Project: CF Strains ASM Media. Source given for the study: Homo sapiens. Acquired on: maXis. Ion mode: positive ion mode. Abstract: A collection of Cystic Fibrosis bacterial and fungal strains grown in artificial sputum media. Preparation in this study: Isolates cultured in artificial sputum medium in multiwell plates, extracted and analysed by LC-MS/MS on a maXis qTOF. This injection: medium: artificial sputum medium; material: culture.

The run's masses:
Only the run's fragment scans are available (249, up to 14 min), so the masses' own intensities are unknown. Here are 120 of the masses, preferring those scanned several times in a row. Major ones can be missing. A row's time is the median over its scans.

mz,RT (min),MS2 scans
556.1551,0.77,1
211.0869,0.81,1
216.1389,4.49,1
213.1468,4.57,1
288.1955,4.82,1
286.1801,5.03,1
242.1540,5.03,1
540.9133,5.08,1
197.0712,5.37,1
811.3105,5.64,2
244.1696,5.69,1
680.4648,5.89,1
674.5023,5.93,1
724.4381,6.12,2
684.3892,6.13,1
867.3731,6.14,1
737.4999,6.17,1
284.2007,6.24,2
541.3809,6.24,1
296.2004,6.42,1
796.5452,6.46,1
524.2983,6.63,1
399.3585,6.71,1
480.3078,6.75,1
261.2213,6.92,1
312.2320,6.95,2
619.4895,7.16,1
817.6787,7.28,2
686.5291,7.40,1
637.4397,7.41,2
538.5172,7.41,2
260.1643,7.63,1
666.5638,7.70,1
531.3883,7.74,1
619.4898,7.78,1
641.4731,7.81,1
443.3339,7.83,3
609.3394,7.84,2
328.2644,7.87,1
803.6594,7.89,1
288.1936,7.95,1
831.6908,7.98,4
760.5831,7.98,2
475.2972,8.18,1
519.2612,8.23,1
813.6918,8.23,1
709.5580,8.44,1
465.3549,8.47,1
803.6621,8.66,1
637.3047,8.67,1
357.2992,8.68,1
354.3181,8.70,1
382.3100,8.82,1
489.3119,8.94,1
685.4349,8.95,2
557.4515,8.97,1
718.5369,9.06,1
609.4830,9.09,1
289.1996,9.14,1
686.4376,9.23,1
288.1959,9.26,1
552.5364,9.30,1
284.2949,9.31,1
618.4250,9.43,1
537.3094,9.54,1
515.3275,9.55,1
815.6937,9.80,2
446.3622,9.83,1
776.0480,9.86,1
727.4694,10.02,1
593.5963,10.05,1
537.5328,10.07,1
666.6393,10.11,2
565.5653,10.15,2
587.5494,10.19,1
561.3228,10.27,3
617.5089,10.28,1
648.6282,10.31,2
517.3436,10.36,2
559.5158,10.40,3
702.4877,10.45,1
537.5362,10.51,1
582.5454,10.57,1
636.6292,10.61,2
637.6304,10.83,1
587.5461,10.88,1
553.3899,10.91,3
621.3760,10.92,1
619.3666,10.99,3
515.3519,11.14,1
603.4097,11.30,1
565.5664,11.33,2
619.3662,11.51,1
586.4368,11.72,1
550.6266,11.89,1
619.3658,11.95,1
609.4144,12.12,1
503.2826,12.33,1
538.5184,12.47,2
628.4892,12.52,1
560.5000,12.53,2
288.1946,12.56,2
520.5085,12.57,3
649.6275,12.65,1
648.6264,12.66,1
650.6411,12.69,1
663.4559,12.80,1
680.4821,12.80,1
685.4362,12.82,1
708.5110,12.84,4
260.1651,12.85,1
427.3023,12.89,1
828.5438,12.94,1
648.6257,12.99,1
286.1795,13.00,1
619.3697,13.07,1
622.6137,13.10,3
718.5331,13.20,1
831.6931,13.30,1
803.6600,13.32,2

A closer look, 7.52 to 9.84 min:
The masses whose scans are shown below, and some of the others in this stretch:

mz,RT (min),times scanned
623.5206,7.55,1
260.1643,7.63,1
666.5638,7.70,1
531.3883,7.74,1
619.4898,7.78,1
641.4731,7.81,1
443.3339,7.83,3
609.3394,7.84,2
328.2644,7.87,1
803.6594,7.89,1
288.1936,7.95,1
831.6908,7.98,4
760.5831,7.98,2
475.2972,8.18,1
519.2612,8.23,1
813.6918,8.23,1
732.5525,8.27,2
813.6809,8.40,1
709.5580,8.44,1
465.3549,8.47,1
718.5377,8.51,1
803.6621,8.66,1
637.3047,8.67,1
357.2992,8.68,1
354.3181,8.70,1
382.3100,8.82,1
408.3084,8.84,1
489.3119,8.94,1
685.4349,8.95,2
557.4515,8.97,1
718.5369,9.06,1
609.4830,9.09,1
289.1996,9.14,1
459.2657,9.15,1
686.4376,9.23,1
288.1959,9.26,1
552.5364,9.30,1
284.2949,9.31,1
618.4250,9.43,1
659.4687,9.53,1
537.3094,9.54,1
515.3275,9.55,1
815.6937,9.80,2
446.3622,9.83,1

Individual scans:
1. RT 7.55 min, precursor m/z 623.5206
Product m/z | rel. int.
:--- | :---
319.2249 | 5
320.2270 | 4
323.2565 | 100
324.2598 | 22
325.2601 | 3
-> The ion is C36H72NaO6+. (p = 0.97) Likely class: Fatty Acyls.

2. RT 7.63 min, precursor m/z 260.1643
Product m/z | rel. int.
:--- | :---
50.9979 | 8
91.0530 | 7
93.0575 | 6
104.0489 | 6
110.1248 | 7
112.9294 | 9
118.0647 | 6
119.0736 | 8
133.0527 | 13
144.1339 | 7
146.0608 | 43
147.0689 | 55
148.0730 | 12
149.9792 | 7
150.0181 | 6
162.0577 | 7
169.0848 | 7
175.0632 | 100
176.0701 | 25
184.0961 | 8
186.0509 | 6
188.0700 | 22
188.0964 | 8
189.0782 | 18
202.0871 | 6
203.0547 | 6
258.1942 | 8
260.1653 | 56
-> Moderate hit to 2-heptyl-3-hydroxy-4(1H)-Quinolone, c1(=O)c(O)c(CCCCCCC)[nH]c2ccccc12; C16H21NO2 as [M+H]+. The formula is firmer than the structure. Compound class: Organoheterocyclic compounds / Quinolines and derivatives.
Peak assignments: m/z 260.1653 precursor | m/z 202.0871 C12H12NO2+ (loss of C4H10) | m/z 188.0700 C11H10NO2+ (loss of C5H12) | m/z 176.0701 C10H10NO2+ (loss of C6H12) | m/z 146.0608 C9H8NO+ (loss of C7H14O) | m/z 118.0647 C8H8N+ (loss of C8H14O2) | m/z 104.0489 C7H6N+ (loss of C9H16O2)

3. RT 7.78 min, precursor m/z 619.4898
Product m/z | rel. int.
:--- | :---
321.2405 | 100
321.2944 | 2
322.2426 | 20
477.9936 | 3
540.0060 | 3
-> Ion formula probably C36H68NaO6+. (p = 0.82)

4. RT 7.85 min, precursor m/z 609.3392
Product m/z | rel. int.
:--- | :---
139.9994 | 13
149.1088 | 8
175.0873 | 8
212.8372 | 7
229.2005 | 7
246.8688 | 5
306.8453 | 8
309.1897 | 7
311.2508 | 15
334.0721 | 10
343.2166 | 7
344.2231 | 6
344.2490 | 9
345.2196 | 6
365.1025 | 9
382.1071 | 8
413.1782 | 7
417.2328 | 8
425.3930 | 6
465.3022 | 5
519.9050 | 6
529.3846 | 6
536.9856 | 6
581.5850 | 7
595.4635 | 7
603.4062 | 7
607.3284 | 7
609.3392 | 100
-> Ion formula probably C34H50NaO8+. This ion alone may not settle the call.

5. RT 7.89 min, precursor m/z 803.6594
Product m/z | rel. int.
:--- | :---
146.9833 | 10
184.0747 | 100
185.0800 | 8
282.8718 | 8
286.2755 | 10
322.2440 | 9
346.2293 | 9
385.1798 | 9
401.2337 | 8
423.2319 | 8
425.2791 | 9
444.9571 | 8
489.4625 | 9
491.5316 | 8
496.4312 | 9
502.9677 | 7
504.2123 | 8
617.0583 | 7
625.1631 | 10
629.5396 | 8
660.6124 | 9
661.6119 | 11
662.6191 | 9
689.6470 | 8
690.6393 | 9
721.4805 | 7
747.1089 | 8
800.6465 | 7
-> A weak lead: SM 40:1;O3, C45H91N2O7P, [M+H]+. A better scan would help confirm this. (p = 0.67).
Peak assignments: m/z 690.6393 C44H84NO4+ | m/z 662.6191 C39H85NO4P+ (loss of C6H7NO3) | m/z 491.5316 C33H67N2+ | m/z 489.4625 C28H61N2O4+ | m/z 286.2755 C17H36NO2+ | m/z 146.9833 C4H4O4P+

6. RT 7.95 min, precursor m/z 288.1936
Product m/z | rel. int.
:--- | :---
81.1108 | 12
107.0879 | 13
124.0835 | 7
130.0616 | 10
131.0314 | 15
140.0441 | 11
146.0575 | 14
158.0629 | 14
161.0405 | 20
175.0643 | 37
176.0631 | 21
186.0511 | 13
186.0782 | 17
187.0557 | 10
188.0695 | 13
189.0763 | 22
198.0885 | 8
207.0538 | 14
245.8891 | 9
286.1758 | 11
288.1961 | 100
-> The ion is C18H26NO2+. A better scan would help confirm this. Much of the strong signal is not assigned to this ion.

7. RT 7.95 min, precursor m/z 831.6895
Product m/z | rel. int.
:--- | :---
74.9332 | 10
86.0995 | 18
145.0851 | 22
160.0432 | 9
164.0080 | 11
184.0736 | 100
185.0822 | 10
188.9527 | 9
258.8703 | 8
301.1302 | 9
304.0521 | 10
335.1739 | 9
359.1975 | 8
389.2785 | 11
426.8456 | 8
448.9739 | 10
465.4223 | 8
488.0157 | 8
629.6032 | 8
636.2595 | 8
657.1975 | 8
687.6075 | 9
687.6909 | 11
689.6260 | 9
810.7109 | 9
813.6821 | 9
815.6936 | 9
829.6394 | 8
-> Ion formula probably C47H96N2O7P+.
Peak assignments: m/z 813.6821 C47H94N2O6P+ (loss of H2O) | m/z 687.6075 C41H84O5P+ (loss of C6H12N2O2) | m/z 185.0822 C9H13O4+ | m/z 184.0736 C5H15NO4P+ | m/z 145.0851 C7H13O3+

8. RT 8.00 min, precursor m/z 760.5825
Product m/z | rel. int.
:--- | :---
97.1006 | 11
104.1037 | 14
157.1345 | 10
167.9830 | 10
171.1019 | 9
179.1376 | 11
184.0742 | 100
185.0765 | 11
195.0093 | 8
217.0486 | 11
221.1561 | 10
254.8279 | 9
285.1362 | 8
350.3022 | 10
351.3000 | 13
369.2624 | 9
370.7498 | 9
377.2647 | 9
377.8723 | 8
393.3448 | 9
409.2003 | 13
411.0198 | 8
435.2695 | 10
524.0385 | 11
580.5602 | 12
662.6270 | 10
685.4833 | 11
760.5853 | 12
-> PC 34:1, C42H82NO8P, [M+H]+; phosphatidylcholine by its class-specific fragments.
Peak assignments: m/z 760.5853 precursor | m/z 369.2624 C21H37O5+ | m/z 351.3000 C19H44O3P+ | m/z 171.1019 C9H15O3+ | m/z 97.1006 C7H13+

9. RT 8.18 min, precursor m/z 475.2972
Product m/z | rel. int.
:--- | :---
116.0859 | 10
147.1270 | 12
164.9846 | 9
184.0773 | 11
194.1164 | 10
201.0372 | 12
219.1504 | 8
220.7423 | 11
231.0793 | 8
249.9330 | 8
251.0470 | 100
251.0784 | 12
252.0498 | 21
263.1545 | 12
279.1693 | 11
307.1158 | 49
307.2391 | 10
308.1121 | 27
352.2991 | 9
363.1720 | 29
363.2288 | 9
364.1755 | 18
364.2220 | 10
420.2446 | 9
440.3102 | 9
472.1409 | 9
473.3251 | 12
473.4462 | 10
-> Ion formula probably C28H44O4P+. A better scan would help confirm this. Much of the strong signal is not assigned to this ion.

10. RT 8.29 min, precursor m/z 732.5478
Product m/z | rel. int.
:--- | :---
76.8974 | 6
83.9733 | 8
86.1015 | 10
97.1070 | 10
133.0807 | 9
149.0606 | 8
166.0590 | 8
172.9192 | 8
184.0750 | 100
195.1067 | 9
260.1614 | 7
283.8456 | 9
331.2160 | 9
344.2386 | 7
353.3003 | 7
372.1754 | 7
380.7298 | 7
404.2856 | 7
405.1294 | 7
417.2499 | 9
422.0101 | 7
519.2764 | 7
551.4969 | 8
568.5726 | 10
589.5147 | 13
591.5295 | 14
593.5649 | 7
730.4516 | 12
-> Ion formula probably C40H79NO8P+. A better scan would help confirm this. (p = 0.82).
Peak assignments: m/z 344.2386 C25H30N+ | m/z 184.0750 C12H10NO+ | m/z 149.0606 C9H9O2+

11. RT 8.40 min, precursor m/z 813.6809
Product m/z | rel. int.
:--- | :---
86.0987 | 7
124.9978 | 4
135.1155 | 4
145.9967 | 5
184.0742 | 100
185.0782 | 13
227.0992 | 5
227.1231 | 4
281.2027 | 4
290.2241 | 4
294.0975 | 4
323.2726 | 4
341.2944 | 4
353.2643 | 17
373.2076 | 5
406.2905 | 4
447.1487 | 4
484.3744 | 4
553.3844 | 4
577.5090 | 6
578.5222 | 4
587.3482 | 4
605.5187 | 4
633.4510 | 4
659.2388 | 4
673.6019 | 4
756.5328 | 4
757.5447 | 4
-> Fragments are those of a sphingomyelin. Mass fits SM 42:2;O2, C47H93N2O6P, as [M+H]+.
Peak assignments: m/z 484.3744 C24H55NO6P+ | m/z 135.1155 C10H15+

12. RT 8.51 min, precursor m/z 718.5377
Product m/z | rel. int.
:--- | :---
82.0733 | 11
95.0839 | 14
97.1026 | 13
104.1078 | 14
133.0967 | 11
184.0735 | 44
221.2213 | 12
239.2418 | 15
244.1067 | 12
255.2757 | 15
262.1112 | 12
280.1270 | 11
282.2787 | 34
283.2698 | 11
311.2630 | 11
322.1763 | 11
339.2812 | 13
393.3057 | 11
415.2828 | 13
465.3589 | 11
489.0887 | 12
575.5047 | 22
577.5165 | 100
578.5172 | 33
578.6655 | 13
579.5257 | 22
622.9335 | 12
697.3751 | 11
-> The ion is C39H77NO8P+. (p = 0.99). Likely class: Glycerophospholipids.
Peak assignments: m/z 577.5165 C37H69O4+ (loss of C2H8NO4P) | m/z 575.5047 C37H67O4+ | m/z 465.3589 C28H49O5+ | m/z 415.2828 C19H44O7P+ | m/z 322.1763 C14H29NO5P+ | m/z 282.2787 C18H36NO+ | m/z 184.0735 C5H15NO4P+ | m/z 104.1078 C5H14NO+ | m/z 97.1026 C7H13+

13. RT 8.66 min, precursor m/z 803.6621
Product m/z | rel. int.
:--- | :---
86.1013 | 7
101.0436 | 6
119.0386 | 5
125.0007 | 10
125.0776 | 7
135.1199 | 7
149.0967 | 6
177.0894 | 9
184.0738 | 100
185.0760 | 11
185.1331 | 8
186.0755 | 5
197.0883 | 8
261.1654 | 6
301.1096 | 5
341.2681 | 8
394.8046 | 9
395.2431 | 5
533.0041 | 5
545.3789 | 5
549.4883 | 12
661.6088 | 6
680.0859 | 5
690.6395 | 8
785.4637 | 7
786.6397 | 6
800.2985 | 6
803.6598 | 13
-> Ion formula probably C45H92N2O7P+. (p = 0.75). Likely class: Glycerophospholipids.
Peak assignments: m/z 803.6598 precursor | m/z 786.6397 C45H89NO7P+ (loss of NH3) | m/z 690.6395 C44H84NO4+ | m/z 341.2681 C20H37O4+ | m/z 261.1654 C20H21+ | m/z 185.1331 C14H17+ | m/z 184.0738 C5H15NO4P+ | m/z 149.0967 C10H13O+ | m/z 125.0007 C2H6O4P+

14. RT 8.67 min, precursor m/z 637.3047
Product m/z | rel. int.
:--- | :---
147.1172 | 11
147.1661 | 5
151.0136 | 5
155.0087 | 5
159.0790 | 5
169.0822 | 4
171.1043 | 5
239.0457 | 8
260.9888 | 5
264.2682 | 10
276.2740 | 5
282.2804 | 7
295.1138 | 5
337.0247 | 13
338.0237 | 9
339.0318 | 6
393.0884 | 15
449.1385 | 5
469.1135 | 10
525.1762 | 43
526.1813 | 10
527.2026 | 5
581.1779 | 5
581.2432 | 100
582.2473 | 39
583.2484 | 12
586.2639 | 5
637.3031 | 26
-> Ion formula probably C33H51O8P2+. (p = 0.58).
Possible structures for C33H50O8P2 [M+H]+ (probability): CC(C)(C)c1ccc(OP2(=O)OCC3(CO2)COP(=O)(Oc2ccc(C(C)(C)C)cc2C(C)(C)C)OC3)c(C(C)(C)C)c1 (0.47) | none of these (0.53)
Peak assignments: m/z 637.3031 precursor | m/z 581.2432 C29H43O8P2+ (loss of C4H8) | m/z 525.1762 C25H35O8P2+ (loss of C8H16) | m/z 393.0884 C15H23O8P2+ | m/z 295.1138 C22H15O+ | m/z 260.9888 C12H7O3P2+ | m/z 147.1172 C11H15+

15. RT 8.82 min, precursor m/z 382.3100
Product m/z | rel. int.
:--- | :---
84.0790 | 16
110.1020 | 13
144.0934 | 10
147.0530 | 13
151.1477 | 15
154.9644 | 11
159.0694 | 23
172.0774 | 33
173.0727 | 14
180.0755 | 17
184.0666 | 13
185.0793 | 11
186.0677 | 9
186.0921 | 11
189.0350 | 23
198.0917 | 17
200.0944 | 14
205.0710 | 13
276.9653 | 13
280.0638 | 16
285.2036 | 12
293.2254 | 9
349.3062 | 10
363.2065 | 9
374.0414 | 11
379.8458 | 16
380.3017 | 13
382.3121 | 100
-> The ion is C26H40NO+. A better scan would help confirm this.

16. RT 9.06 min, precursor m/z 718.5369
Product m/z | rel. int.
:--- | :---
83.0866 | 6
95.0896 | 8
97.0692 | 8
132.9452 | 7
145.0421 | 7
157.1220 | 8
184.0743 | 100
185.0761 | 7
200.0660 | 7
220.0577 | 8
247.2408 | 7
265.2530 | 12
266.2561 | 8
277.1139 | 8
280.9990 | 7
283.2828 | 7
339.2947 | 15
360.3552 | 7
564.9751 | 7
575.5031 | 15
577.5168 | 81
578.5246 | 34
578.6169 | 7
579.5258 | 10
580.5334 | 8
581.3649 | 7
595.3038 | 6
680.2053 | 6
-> The ion is C39H77NO8P+. (p = 0.98). Likely class: Glycerophospholipids.
Peak assignments: m/z 580.5334 C36H70NO4+ (loss of C3H7O4P) | m/z 578.5246 C33H73NO4P+ (loss of C6H4O4) | m/z 577.5168 C37H69O4+ (loss of C2H8NO4P) | m/z 575.5031 C37H67O4+ | m/z 265.2530 C18H33O+ | m/z 247.2408 C18H31+ | m/z 220.0577 C4H15NO7P+ | m/z 157.1220 C9H17O2+ | m/z 83.0866 C6H11+

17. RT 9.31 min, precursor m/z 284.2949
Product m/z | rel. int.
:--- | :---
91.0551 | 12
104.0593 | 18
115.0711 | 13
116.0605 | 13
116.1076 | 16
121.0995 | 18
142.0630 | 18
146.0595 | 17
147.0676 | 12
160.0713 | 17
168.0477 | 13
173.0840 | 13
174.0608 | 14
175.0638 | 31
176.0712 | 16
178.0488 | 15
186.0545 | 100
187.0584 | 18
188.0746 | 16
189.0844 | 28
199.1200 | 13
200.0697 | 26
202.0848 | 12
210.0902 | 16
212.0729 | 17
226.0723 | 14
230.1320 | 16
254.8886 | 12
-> Ion formula probably C18H38NO+. Much of the strong signal is not assigned to this ion.

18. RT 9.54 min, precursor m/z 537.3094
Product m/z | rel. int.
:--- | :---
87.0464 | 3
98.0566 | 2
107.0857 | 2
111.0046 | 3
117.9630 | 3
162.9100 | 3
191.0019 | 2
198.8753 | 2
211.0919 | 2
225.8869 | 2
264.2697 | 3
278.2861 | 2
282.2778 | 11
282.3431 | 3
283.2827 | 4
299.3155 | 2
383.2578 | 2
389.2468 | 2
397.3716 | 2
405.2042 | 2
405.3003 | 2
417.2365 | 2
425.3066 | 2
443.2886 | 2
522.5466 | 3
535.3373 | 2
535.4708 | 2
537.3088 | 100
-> Ion formula probably C31H47NaO4P+. This ion alone may not settle the call.

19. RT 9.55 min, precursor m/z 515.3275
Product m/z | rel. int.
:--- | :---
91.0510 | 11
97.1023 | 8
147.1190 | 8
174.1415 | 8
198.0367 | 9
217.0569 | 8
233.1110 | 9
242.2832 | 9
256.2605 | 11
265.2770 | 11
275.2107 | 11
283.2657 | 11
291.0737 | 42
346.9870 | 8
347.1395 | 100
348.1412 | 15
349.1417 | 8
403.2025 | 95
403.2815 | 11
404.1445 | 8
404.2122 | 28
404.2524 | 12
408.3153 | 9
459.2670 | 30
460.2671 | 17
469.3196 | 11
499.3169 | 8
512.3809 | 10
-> Ion formula probably C31H48O4P+. A better scan would help confirm this. (p = 0.72).
Peak assignments: m/z 459.2670 C27H40O4P+ (loss of C4H8) | m/z 403.2025 C23H32O4P+ (loss of C8H16) | m/z 347.1395 C19H24O4P+ (loss of C12H24) | m/z 97.1023 C7H13+

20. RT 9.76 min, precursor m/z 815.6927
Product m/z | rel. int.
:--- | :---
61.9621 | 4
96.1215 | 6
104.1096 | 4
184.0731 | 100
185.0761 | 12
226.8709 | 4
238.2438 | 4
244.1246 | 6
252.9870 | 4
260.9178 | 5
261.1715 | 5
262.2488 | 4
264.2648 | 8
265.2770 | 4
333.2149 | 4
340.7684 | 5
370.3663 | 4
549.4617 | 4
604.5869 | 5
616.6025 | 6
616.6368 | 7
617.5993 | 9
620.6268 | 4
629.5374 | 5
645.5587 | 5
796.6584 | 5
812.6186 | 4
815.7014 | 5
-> A weak lead: SM 42:1;O2, C47H95N2O6P, [M+H]+. A better scan would help confirm this. (p = 0.68).
Peak assignments: m/z 815.7014 precursor | m/z 645.5587 C38H78O5P+ (loss of C9H18N2O) | m/z 629.5374 C36H74N2O4P+ (loss of C11H22O2) | m/z 616.6368 C42H82NO+ (loss of C5H14NO5P) | m/z 616.6025 C41H78NO2+ | m/z 549.4617 C31H66O5P+ | m/z 370.3663 C23H48NO2+ | m/z 184.0731 C5H15NO4P+

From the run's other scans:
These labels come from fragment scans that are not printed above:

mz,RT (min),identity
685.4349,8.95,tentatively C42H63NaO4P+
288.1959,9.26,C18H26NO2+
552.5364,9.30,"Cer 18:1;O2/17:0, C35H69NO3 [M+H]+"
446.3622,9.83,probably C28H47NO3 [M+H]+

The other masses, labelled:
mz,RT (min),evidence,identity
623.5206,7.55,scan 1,C36H72NaO6+
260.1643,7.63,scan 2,"tentatively 2-heptyl-3-hydroxy-4(1H)-Quinolone or an isomer, C16H21NO2 [M+H]+"
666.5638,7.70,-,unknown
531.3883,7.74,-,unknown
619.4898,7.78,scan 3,tentatively C36H68NaO6+
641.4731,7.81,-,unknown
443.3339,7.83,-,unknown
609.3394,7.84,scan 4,tentatively C34H50NaO8+
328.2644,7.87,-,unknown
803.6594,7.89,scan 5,"tentatively SM 40:1;O3, C45H91N2O7P [M+H]+"
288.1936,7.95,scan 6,probably C18H26NO2+ (the spectrum may be mixed)
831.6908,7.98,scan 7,tentatively C47H96N2O7P+
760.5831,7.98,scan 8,"PC 34:1, C42H82NO8P [M+H]+"
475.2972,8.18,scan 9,tentatively C28H44O4P+ (the spectrum may be mixed)
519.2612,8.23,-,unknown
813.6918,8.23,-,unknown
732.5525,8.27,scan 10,tentatively C40H79NO8P+
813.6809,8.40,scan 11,"SM 42:2;O2, C47H93N2O6P [M+H]+"
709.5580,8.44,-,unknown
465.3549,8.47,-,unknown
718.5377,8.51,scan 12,C39H77NO8P+
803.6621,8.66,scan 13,tentatively C45H92N2O7P+
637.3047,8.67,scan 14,tentatively C33H51O8P2+
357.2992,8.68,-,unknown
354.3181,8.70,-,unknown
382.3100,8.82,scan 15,probably C26H40NO+
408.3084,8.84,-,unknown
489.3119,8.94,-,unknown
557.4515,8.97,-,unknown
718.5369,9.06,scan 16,C39H77NO8P+
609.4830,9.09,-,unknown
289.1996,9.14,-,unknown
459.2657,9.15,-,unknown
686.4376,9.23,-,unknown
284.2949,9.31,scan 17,tentatively C18H38NO+ (the spectrum may be mixed)
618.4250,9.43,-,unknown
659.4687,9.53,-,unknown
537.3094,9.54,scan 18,tentatively C31H47NaO4P+
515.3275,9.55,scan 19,tentatively C31H48O4P+
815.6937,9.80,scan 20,"tentatively SM 42:1;O2, C47H95N2O6P [M+H]+"